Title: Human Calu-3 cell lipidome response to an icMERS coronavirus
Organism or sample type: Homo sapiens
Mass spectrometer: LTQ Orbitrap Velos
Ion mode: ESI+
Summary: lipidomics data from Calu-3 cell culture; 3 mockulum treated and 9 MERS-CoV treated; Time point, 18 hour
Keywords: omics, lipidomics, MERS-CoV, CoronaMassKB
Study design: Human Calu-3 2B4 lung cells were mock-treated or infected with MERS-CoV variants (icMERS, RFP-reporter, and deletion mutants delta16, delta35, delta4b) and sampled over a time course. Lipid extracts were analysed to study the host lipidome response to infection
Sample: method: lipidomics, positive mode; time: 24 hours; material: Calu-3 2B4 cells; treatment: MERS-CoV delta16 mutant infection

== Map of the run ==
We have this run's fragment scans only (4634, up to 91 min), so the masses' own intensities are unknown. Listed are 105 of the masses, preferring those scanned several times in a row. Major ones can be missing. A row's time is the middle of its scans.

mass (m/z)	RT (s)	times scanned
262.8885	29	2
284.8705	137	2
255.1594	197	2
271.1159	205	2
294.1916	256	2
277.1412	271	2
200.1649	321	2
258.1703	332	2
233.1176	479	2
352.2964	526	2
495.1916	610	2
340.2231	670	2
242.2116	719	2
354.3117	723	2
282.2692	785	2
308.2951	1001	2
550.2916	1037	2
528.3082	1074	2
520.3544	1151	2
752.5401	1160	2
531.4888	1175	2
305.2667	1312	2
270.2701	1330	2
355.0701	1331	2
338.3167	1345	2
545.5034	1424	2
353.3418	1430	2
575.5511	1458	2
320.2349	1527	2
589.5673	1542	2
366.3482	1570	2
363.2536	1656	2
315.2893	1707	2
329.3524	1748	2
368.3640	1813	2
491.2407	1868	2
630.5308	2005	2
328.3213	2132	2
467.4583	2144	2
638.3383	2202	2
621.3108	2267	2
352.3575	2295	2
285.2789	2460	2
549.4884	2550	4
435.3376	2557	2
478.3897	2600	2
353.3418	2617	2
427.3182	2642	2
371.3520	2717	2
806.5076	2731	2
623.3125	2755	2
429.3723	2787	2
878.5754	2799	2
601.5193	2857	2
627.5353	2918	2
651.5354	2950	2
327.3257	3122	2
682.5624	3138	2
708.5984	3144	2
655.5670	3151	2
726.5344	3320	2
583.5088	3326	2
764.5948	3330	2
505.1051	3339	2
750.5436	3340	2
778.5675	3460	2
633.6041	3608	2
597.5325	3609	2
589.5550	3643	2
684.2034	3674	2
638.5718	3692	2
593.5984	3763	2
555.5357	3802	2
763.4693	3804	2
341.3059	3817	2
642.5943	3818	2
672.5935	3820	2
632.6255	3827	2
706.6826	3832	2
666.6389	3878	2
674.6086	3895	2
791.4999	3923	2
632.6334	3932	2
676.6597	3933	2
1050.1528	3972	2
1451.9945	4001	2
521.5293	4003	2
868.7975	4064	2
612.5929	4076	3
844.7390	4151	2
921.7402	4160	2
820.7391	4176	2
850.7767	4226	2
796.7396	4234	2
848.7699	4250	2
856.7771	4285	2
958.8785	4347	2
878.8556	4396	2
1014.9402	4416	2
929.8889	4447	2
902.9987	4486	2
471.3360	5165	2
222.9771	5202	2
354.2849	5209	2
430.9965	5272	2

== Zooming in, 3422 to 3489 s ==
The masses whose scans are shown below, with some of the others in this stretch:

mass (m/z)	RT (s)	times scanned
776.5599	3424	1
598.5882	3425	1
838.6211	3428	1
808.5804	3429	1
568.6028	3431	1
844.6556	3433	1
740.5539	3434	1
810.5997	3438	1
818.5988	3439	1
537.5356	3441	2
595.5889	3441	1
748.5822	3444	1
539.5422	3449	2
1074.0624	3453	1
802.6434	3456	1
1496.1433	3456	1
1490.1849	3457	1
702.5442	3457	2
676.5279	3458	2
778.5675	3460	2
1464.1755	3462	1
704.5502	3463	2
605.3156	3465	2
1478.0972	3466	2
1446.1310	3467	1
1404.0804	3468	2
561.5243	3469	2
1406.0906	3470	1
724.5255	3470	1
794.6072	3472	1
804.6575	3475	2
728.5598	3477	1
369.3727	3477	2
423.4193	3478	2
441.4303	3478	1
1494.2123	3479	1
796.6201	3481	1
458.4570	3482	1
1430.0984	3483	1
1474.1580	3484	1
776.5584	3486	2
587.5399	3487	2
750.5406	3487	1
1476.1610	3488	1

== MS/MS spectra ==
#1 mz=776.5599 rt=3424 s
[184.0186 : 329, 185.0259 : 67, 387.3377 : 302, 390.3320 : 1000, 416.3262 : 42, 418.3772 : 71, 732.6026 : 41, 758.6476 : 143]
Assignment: Ion formula probably C45H79NO7P+. A better scan would help confirm this.

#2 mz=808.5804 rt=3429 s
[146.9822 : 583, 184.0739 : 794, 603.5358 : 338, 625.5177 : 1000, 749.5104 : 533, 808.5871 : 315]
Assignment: Ion formula probably C44H84NNaO8P+. Class: Glycerophospholipids.
Assigned peaks:
  808.5871 C44H84NNaO8P+ (precursor)
  749.5104 C41H75NaO8P+ (C3H9N lost)
  146.9822 C2H5NaO4P+

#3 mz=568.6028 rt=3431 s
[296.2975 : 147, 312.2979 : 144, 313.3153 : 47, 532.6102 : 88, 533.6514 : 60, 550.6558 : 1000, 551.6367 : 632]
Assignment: The ion is C37H78NO2+. A better scan would help confirm this.

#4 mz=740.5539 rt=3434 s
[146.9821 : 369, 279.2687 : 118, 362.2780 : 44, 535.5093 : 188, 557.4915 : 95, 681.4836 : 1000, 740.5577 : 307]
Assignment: Likely formula C40H80NO7P ([M+Na]+, ion C40H80NNaO7P+). Class: Glycerophospholipids.
Assigned peaks:
  740.5577 C40H80NNaO7P+ (precursor)
  681.4836 C37H71NaO7P+ (C3H9N lost)
  535.5093 C35H67O3+
  279.2687 C19H35O+
  146.9821 C2H5NaO4P+

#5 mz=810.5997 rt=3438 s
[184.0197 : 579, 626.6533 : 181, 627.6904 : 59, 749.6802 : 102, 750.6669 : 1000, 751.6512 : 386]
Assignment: Ion formula probably C46H85NO8P+. Some main peaks are unassigned, so the spectrum may be mixed.

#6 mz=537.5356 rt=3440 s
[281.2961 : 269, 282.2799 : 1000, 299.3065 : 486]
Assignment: Likely N-[2-(hexadecanoylamino)ethyl]hexadecanamide, CCCCCCCCCCCCCCCC(=O)NCCNC(=O)CCCCCCCCCCCCCCC or a close isomer (C34H68N2O2, [M+H]+). Class: Fatty Acyls.
Assigned peaks:
  299.3065 C18H39N2O+
  282.2799 C18H36NO+
  281.2961 C18H37N2+

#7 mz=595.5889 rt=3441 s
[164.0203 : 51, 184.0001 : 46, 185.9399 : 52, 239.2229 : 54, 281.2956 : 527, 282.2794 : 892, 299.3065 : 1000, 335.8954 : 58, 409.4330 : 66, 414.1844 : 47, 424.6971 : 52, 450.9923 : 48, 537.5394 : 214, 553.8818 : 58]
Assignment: Tentative formulas, best first: C36H75N4O2+, score 0.30.

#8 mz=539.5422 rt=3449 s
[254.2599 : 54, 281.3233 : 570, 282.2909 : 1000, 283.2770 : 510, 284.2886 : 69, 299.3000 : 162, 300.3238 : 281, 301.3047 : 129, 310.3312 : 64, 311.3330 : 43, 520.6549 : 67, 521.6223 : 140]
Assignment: Ion formula probably C34H69N2O2+. The selected precursor is its M+2 isotope peak.

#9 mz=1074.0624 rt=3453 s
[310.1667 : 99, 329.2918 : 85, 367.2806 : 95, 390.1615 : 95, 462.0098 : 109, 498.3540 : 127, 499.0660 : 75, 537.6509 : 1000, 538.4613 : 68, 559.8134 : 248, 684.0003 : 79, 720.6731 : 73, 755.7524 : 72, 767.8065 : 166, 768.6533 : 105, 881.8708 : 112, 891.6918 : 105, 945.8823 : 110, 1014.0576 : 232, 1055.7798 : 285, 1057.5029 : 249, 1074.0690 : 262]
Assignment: The ion is C68H137N4O4+. This ion alone may not settle the call. Some main peaks are unassigned, so the spectrum may be mixed.

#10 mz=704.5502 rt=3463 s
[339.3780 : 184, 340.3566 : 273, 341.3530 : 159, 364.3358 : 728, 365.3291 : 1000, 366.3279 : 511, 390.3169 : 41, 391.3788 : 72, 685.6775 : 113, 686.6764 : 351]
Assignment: A weak lead: PE O-34:2, C39H76NO7P, [M+H]+. The selected precursor is its M+2 isotope peak.

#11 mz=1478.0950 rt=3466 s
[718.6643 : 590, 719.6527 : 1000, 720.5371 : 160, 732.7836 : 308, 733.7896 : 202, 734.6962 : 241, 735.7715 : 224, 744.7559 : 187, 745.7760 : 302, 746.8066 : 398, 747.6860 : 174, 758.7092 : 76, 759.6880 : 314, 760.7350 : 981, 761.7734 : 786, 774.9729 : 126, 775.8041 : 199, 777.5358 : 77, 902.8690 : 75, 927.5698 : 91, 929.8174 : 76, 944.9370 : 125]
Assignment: Ion formula probably C82H156N2NaO14P2+. This ion alone may not settle the call. Some main peaks are unassigned, so the spectrum may be mixed.

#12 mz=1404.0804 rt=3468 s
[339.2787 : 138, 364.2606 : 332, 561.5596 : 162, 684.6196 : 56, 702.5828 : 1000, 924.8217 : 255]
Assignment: The ion is C78H153N2O14P2+. This ion alone may not settle the call. Some main peaks are unassigned, so the spectrum may be mixed.

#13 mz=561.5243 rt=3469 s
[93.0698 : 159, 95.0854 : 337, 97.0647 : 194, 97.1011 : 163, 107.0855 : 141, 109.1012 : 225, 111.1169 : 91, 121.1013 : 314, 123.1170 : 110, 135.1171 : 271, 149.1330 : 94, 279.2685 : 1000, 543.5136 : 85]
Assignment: Ion formula probably C37H69O3+.
Assigned peaks:
  543.5136 C37H67O2+ (H2O lost)
  279.2685 C19H35O+
  149.1330 C11H17+
  135.1171 C10H15+
  123.1170 C9H15+
  121.1013 C9H13+
  111.1169 C8H15+
  109.1012 C8H13+
  107.0855 C8H11+
  97.1011 C7H13+
  97.0647 C6H9O+
  95.0854 C7H11+
  93.0698 C7H9+

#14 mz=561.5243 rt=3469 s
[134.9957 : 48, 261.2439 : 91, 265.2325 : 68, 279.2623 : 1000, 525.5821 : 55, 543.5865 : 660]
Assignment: Ion formula probably C37H69O3+. A better scan would help confirm this. Some main peaks are unassigned, so the spectrum may be mixed.

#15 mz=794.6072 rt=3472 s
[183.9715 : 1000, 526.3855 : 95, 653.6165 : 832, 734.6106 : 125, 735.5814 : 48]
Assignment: Ion formula probably C46H85NO7P+. Some main peaks are unassigned, so the spectrum may be mixed.

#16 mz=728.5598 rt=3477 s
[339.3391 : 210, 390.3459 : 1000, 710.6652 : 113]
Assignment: Ion formula probably C41H79NO7P+. A better scan would help confirm this.

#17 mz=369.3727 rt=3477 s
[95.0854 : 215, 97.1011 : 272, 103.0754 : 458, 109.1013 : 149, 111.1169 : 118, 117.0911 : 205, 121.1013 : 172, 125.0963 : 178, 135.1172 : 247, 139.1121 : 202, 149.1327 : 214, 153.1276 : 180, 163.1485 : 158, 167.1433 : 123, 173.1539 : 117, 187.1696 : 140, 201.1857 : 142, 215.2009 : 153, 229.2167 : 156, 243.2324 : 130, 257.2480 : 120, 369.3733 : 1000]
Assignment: Ion formula probably C24H49O2+. Class: Fatty Acyls.
Assigned peaks:
  369.3733 C24H49O2+ (precursor)
  257.2480 C16H33O2+ (C8H16 lost)
  243.2324 C15H31O2+ (C9H18 lost)
  229.2167 C14H29O2+ (C10H20 lost)
  215.2009 C13H27O2+ (C11H22 lost)
  201.1857 C12H25O2+ (C12H24 lost)
  187.1696 C11H23O2+ (C13H26 lost)
  173.1539 C10H21O2+ (C14H28 lost)
  167.1433 C11H19O+
  163.1485 C12H19+
  153.1276 C10H17O+
  149.1327 C11H17+
  139.1121 C9H15O+
  135.1172 C10H15+
  125.0963 C8H13O+
  121.1013 C9H13+
  117.0911 C6H13O2+
  111.1169 C8H15+
  109.1013 C8H13+
  103.0754 C5H11O2+
  97.1011 C7H13+
  95.0854 C7H11+

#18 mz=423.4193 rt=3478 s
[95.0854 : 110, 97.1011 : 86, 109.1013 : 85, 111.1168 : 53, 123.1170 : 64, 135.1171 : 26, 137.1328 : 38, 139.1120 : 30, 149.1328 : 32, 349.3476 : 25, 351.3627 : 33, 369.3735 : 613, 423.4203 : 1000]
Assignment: Tentative formulas, best first: C28H55O2+, score 0.89. If C28H55O2+: peaks explained: 369.3735 C24H49O2+, 351.3627 C24H47O+, 349.3476 C24H45O+, 149.1328 C11H17+, 139.1120 C9H15O+, 137.1328 C10H17+, 135.1171 C10H15+, 123.1170 C9H15+, 111.1168 C8H15+, 109.1013 C8H13+, 97.1011 C7H13+, 95.0854 C7H11+.

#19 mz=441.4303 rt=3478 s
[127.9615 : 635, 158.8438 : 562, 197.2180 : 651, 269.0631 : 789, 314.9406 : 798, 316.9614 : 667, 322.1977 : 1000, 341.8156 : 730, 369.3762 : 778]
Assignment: Ion formula probably C28H57O3+. This ion alone may not settle the call.

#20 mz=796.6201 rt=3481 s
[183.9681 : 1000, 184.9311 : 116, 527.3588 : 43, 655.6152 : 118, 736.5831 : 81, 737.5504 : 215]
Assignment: Ion formula probably C46H87NO7P+. Some main peaks are unassigned, so the spectrum may be mixed.

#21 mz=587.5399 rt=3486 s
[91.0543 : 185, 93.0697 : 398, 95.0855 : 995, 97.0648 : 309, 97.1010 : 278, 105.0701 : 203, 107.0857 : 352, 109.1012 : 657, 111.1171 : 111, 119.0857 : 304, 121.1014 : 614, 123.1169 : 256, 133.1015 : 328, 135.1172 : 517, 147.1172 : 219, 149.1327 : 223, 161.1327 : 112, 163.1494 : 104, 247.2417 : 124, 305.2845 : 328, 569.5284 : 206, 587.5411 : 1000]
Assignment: Ion formula probably C39H71O3+.
Assigned peaks:
  587.5411 C39H71O3+ (precursor)
  569.5284 C39H69O2+ (H2O lost)
  305.2845 C21H37O+
  247.2417 C18H31+
  163.1494 C12H19+
  161.1327 C12H17+
  149.1327 C11H17+
  147.1172 C11H15+
  135.1172 C10H15+
  133.1015 C10H13+
  123.1169 C9H15+
  121.1014 C9H13+
  119.0857 C9H11+
  111.1171 C8H15+
  109.1012 C8H13+
  107.0857 C8H11+
  105.0701 C8H9+
  97.1010 C7H13+
  97.0648 C6H9O+
  95.0855 C7H11+
  93.0697 C7H9+
  91.0543 C7H7+

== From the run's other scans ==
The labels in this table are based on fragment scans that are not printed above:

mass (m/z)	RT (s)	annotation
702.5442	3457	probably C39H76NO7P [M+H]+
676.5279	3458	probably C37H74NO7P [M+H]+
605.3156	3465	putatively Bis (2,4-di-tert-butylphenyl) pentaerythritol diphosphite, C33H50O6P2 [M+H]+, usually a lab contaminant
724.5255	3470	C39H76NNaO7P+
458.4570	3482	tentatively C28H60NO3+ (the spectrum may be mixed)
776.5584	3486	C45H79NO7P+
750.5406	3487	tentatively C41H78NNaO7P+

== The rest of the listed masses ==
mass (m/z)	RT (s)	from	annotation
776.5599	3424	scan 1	tentatively C45H79NO7P+
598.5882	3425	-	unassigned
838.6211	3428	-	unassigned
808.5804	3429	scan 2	tentatively C44H84NNaO8P+
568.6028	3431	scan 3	probably C37H78NO2+
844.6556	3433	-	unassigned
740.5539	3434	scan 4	probably C40H80NO7P [M+Na]+
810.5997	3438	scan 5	tentatively C46H85NO8P+ (the spectrum may be mixed)
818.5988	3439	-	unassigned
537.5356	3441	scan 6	likely N-[2-(hexadecanoylamino)ethyl]hexadecanamide or an isomer, C34H68N2O2 [M+H]+, usually a lab contaminant
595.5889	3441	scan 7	unassigned
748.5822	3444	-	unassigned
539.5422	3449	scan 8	perhaps an isotope peak of C34H69N2O2+
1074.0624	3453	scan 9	probably C68H137N4O4+ (the spectrum may be mixed)
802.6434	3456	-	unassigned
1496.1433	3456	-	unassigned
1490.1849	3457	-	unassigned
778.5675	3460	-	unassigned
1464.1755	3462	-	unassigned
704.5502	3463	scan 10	perhaps an isotope peak of C39H77NO7P+
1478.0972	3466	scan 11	tentatively C82H156N2NaO14P2+ (the spectrum may be mixed)
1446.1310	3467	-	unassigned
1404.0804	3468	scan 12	probably C78H153N2O14P2+ (the spectrum may be mixed)
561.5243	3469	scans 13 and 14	tentatively C37H69O3+
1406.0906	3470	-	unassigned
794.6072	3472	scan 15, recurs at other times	tentatively C46H85NO7P+ (the spectrum may be mixed) (perhaps background, or a peak's tail)
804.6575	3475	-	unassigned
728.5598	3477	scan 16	tentatively C41H79NO7P+
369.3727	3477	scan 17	tentatively C24H49O2+
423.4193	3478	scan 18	unassigned
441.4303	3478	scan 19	tentatively C28H57O3+
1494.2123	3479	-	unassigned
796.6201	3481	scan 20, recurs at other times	tentatively C46H87NO7P+ (the spectrum may be mixed) (perhaps background, or a peak's tail)
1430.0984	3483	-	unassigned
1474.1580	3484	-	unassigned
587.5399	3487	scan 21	tentatively C39H71O3+
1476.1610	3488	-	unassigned